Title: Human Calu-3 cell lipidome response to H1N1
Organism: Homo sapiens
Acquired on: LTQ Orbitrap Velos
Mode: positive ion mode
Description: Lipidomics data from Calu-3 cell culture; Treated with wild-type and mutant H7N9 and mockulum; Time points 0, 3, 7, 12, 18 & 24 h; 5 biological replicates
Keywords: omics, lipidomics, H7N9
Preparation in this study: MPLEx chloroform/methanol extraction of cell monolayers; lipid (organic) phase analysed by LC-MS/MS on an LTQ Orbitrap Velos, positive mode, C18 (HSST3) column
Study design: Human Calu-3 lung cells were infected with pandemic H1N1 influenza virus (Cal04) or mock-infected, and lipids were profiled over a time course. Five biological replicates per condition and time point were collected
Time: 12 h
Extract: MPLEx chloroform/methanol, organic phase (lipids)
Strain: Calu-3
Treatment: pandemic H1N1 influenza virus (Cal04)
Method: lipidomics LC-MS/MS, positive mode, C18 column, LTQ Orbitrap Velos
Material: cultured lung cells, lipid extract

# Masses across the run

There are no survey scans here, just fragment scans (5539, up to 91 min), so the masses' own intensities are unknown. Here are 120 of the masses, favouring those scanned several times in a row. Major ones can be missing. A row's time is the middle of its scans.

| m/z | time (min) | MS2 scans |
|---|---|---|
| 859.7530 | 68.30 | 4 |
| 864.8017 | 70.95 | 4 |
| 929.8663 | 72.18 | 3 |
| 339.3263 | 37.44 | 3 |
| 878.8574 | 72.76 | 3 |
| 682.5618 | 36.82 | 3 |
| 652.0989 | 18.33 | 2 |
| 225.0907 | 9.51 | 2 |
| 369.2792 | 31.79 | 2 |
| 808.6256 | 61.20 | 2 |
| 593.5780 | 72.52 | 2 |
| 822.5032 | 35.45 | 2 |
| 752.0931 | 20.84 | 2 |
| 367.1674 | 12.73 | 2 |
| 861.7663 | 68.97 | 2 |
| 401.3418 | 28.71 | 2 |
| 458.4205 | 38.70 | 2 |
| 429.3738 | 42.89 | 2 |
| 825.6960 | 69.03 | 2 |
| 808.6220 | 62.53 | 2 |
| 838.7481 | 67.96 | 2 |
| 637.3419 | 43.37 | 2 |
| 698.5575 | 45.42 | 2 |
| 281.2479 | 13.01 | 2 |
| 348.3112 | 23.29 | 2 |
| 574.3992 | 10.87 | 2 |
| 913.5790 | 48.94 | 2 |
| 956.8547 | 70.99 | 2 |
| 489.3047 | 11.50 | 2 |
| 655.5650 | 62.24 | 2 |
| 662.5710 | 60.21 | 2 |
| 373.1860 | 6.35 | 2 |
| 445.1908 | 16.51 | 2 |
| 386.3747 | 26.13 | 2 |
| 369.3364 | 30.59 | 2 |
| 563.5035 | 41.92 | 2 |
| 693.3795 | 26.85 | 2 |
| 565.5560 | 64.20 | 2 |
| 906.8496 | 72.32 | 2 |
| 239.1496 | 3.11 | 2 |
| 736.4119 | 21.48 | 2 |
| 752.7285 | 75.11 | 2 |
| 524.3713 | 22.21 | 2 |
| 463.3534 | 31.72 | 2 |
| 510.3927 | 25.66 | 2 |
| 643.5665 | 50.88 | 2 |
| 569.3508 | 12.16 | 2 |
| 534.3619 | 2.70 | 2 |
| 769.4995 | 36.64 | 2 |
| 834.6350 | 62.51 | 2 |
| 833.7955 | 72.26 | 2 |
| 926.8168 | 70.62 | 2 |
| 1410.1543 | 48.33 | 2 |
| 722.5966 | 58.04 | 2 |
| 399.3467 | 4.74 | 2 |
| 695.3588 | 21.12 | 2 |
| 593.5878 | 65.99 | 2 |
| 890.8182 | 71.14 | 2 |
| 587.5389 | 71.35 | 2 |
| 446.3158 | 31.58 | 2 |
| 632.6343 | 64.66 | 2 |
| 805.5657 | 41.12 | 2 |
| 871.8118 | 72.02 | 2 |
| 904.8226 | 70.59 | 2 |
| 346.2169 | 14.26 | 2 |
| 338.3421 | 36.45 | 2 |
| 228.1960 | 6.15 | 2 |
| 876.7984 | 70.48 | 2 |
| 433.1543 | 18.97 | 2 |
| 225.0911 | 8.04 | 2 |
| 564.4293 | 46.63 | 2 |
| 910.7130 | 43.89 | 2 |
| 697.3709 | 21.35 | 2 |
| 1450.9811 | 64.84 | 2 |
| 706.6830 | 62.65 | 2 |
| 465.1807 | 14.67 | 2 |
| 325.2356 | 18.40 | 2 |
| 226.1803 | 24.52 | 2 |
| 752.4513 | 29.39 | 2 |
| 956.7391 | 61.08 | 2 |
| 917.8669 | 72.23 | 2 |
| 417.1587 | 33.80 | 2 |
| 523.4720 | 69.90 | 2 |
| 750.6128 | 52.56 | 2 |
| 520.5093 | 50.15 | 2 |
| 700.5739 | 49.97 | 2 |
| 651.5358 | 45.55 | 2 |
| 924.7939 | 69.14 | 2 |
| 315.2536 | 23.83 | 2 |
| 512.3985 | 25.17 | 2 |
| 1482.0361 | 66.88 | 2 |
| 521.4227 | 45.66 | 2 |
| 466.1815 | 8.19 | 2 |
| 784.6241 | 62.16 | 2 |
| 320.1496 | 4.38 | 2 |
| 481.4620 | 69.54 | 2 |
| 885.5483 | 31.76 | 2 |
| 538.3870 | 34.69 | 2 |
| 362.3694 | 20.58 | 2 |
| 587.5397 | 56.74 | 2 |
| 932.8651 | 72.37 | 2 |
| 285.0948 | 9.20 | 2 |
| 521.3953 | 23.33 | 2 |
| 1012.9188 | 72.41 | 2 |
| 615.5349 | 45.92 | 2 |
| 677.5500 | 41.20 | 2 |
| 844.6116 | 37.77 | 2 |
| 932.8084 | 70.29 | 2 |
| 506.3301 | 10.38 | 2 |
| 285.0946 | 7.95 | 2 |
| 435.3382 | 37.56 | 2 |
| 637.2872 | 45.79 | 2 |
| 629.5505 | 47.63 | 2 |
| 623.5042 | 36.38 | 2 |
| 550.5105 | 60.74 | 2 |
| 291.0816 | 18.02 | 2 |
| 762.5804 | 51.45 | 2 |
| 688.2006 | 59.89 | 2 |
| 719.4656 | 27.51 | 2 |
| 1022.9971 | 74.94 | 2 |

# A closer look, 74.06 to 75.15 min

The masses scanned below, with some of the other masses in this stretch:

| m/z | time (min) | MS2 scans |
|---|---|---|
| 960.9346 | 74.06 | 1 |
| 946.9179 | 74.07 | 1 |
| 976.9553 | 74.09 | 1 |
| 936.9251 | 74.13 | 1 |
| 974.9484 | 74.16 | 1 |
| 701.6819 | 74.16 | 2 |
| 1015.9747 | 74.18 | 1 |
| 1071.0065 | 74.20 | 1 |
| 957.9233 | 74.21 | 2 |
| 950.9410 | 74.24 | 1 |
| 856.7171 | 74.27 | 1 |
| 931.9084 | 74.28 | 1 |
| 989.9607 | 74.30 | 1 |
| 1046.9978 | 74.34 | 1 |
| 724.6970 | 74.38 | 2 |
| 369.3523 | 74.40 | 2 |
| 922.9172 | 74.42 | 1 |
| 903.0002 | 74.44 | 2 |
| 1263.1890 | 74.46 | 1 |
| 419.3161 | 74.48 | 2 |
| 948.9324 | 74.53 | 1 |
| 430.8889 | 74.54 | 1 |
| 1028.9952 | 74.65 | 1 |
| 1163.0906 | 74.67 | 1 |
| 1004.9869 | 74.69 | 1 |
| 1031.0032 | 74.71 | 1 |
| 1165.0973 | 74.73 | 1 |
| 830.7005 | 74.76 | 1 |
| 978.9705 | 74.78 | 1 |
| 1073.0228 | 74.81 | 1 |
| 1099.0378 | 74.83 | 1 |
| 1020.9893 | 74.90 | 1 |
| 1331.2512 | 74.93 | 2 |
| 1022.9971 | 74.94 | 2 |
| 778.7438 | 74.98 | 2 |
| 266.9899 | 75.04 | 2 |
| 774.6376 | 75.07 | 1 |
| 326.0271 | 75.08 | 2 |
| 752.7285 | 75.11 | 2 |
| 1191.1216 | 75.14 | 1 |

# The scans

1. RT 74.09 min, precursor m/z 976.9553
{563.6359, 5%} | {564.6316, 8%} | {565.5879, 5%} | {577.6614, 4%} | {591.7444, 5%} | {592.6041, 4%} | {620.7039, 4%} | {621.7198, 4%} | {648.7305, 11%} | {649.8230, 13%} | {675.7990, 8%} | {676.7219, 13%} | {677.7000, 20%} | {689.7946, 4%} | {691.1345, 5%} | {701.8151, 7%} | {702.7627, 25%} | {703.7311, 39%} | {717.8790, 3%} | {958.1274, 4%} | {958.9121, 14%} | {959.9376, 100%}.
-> Ion formula probably C63H124NO5+. What was isolated is the M+2 isotope of that ion.

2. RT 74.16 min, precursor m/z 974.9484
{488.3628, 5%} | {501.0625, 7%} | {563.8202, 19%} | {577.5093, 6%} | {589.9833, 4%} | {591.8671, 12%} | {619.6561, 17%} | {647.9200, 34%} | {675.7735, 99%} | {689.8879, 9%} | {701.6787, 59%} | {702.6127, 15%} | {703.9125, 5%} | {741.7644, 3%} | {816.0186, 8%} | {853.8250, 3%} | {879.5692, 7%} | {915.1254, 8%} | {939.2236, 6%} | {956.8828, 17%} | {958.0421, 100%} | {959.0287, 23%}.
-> Ion formula probably C63H124NO5+.

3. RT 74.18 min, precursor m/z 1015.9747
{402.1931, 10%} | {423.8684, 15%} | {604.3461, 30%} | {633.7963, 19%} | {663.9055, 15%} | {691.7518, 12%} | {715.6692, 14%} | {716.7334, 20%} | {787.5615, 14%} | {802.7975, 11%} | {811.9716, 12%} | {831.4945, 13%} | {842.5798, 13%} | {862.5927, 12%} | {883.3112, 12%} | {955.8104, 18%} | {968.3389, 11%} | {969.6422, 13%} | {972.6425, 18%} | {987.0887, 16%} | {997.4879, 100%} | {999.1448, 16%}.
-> Ion formula probably C65H127N2O5+. This ion alone may not settle the call.

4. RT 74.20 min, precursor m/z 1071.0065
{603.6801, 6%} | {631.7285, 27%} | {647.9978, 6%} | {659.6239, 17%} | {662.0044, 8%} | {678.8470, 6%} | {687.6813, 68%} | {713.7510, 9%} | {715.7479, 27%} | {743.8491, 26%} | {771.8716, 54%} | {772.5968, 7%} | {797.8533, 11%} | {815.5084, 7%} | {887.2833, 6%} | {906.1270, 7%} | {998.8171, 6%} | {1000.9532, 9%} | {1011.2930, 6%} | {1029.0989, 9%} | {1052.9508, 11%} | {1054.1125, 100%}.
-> Ion formula probably C69H132NO6+.

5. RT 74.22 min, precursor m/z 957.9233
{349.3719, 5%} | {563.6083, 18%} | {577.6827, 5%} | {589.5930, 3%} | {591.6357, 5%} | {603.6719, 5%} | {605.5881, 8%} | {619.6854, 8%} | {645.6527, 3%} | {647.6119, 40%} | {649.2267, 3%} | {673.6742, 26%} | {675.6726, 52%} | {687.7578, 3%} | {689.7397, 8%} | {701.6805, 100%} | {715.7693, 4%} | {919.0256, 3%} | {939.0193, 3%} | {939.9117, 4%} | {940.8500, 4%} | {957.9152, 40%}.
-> Ion formula probably C63H121O5+.

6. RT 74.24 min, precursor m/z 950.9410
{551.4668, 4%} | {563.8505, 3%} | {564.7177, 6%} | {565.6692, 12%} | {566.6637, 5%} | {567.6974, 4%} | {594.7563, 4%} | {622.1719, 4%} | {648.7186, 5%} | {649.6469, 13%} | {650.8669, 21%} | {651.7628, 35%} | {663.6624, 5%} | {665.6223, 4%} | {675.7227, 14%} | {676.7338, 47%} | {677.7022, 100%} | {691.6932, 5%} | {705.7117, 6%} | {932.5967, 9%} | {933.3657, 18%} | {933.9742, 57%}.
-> Ion formula probably C61H122NO5+. What was isolated is the M+2 isotope of that ion.

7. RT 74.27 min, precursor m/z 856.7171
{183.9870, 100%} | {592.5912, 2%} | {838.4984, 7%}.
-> Ion formula probably C50H99NO7P+. A better scan would help confirm this.

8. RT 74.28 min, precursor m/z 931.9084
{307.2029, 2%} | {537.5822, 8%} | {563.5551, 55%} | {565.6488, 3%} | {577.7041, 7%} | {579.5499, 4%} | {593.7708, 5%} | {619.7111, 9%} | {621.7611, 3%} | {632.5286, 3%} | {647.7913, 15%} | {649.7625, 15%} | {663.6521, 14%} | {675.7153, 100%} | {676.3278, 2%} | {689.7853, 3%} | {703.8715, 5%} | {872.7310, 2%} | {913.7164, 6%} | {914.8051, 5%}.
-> Ion formula probably C61H119O5+. This ion alone may not settle the call. Some main peaks are unassigned, so the spectrum may be mixed.

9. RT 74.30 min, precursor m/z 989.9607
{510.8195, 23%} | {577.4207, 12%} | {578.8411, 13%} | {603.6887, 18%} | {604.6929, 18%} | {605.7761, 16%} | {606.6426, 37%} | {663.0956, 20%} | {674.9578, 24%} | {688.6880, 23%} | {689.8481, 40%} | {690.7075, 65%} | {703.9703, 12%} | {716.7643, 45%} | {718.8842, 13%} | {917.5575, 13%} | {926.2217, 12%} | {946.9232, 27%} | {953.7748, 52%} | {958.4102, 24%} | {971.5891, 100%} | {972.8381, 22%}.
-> Ion formula probably C63H125N2O5+. This ion alone may not settle the call.

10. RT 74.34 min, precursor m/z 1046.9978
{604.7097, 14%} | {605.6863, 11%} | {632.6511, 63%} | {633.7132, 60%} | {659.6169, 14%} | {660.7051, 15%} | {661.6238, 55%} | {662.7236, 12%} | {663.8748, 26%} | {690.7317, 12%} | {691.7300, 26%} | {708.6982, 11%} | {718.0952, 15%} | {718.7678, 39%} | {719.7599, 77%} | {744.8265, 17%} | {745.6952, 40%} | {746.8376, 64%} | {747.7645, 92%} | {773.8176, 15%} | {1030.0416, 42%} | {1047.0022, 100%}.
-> Ion formula probably C67H130NO6+. What was isolated is the M+2 isotope of that ion.

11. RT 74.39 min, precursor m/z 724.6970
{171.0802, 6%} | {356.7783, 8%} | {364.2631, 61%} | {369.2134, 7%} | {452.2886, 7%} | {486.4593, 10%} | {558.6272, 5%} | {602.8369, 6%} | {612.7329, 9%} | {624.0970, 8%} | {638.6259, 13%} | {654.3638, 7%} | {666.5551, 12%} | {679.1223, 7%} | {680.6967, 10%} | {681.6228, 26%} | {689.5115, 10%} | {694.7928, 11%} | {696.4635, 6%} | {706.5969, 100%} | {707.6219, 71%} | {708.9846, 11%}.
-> Ion formula probably C49H90NO2+.

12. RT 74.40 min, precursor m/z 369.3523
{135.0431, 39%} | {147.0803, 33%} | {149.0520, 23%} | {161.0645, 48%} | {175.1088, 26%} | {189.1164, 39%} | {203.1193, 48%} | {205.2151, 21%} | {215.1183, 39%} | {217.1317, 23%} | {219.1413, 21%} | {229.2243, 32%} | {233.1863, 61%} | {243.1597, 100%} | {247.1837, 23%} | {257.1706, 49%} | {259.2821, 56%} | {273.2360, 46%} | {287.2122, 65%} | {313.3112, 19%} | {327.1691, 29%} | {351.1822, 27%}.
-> The ion is C27H45+. A better scan would help confirm this. Some main peaks are unassigned, so the spectrum may be mixed.

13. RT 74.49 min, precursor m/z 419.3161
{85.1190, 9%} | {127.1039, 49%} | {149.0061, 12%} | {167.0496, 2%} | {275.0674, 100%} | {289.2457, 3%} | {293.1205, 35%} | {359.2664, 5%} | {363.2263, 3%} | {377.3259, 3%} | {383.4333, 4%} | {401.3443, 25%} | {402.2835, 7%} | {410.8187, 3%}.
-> The ion is C26H43O4+. A better scan would help confirm this. Some main peaks are unassigned, so the spectrum may be mixed.

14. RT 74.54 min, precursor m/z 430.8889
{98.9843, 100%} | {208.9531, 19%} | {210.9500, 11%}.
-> Likely inorganic or metal-containing ion.

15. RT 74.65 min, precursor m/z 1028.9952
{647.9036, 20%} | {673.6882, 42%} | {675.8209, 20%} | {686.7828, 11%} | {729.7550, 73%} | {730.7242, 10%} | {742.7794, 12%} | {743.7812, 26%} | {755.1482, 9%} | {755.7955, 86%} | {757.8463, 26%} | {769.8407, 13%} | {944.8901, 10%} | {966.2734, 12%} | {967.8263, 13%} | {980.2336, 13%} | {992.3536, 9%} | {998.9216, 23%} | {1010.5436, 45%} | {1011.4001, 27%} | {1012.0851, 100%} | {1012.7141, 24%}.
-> Ion formula probably C67H130NO5+. A better scan would help confirm this.

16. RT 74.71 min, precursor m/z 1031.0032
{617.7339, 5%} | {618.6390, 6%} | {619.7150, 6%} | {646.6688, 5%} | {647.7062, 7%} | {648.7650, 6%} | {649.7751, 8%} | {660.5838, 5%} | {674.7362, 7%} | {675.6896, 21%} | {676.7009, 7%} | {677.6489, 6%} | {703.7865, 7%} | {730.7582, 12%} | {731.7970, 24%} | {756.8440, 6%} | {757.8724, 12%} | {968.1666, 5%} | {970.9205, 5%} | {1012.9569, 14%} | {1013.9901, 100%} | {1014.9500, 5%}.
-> Ion formula probably C67H130NO5+. What was isolated is the M+2 isotope of that ion.

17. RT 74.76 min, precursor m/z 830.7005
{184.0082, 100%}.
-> Ion formula probably C48H97NO7P+. A better scan would help confirm this.

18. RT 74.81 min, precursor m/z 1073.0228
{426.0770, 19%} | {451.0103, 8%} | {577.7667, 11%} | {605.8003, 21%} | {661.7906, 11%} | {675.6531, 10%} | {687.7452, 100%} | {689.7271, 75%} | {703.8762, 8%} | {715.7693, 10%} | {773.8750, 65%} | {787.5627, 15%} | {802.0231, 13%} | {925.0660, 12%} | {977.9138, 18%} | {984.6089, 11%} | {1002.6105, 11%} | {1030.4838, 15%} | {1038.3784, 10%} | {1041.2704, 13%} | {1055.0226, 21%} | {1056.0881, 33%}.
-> Ion formula probably C69H134NO6+.

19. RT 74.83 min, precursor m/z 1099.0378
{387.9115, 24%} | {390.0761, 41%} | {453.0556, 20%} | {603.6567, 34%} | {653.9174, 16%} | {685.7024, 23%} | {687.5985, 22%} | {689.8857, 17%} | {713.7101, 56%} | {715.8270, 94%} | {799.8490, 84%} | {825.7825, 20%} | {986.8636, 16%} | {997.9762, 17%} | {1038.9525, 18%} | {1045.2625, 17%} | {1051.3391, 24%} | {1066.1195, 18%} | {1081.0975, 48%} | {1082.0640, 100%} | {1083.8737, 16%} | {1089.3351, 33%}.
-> Ion formula probably C71H136NO6+.

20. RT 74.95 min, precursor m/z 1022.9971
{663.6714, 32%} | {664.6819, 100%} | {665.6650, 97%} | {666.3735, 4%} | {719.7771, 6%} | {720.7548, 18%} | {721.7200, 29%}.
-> The ion is C65H130NO6+. What was isolated is the M+2 isotope of that ion.

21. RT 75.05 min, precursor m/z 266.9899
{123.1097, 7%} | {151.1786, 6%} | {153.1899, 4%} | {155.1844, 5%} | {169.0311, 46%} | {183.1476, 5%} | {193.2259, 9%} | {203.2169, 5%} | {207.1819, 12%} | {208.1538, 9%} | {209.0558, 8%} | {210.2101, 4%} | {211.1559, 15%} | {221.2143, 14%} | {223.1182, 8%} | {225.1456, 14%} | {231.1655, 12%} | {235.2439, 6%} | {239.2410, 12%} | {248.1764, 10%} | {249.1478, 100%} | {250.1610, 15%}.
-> Likely inorganic or metal-containing ion. A better scan would help confirm this.

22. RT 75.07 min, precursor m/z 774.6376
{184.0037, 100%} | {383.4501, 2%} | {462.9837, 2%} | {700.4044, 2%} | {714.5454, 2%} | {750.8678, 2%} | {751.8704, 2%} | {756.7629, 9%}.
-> Ion formula probably C44H89NO7P+. A better scan would help confirm this.

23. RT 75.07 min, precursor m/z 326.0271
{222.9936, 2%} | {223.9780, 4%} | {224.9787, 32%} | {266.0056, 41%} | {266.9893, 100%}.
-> Likely inorganic or metal-containing ion. A better scan would help confirm this.

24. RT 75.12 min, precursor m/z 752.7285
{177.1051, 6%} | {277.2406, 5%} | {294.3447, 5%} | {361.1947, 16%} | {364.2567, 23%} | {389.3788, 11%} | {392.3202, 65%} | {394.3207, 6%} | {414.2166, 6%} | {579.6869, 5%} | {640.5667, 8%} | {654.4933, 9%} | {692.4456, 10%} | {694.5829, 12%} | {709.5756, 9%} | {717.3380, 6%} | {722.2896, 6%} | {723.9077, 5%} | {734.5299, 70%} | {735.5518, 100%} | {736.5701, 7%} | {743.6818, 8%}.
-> Ion formula probably C51H94NO2+.

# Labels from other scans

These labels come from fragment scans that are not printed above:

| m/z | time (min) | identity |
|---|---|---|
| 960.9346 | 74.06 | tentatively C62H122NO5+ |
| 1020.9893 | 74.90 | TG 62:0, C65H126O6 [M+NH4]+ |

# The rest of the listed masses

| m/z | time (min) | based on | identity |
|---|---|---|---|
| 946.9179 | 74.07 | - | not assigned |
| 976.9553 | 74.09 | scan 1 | perhaps an isotope peak of C63H124NO5+ |
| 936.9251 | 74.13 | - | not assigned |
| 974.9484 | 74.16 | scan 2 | tentatively C63H124NO5+ |
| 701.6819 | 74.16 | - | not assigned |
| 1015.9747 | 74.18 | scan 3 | tentatively C65H127N2O5+ |
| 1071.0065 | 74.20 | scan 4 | tentatively C69H132NO6+ |
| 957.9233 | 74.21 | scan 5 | tentatively C63H121O5+ |
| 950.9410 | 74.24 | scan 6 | perhaps an isotope peak of C61H122NO5+ |
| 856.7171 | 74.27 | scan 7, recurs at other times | tentatively C50H99NO7P+ (perhaps background, or a peak's tail) |
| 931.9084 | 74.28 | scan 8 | tentatively C61H119O5+ (the spectrum may be mixed) |
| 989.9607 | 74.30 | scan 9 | tentatively C63H125N2O5+ |
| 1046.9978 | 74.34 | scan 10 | perhaps an isotope peak of C67H130NO6+ |
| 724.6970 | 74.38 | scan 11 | tentatively C49H90NO2+ |
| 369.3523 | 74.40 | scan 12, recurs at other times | probably C27H45+ (the spectrum may be mixed) (perhaps background, or a peak's tail) |
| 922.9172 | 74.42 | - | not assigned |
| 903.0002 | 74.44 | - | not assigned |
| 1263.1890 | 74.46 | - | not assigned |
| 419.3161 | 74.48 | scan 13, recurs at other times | probably C26H43O4+ (the spectrum may be mixed) (perhaps background, or a peak's tail) |
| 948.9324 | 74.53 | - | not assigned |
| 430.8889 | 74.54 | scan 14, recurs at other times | probably an inorganic or metal-containing ion (perhaps background, or a peak's tail) |
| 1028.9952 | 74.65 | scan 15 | tentatively C67H130NO5+ |
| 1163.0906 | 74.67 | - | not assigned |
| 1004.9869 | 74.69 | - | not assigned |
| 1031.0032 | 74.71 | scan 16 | perhaps an isotope peak of C67H130NO5+ |
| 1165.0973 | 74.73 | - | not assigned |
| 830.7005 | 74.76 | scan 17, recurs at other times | tentatively C48H97NO7P+ (perhaps background, or a peak's tail) |
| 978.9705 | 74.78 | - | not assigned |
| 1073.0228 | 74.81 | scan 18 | tentatively C69H134NO6+ |
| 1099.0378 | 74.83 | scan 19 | tentatively C71H136NO6+ |
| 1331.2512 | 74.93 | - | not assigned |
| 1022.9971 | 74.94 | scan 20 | perhaps an isotope peak of C65H130NO6+ |
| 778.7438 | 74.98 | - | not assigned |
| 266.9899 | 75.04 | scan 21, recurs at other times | probably an inorganic or metal-containing ion (perhaps background, or a peak's tail) |
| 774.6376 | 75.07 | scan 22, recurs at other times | tentatively C44H89NO7P+ (perhaps background, or a peak's tail) |
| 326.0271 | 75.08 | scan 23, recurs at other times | probably an inorganic or metal-containing ion (perhaps background, or a peak's tail) |
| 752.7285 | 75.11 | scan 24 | tentatively C51H94NO2+ |
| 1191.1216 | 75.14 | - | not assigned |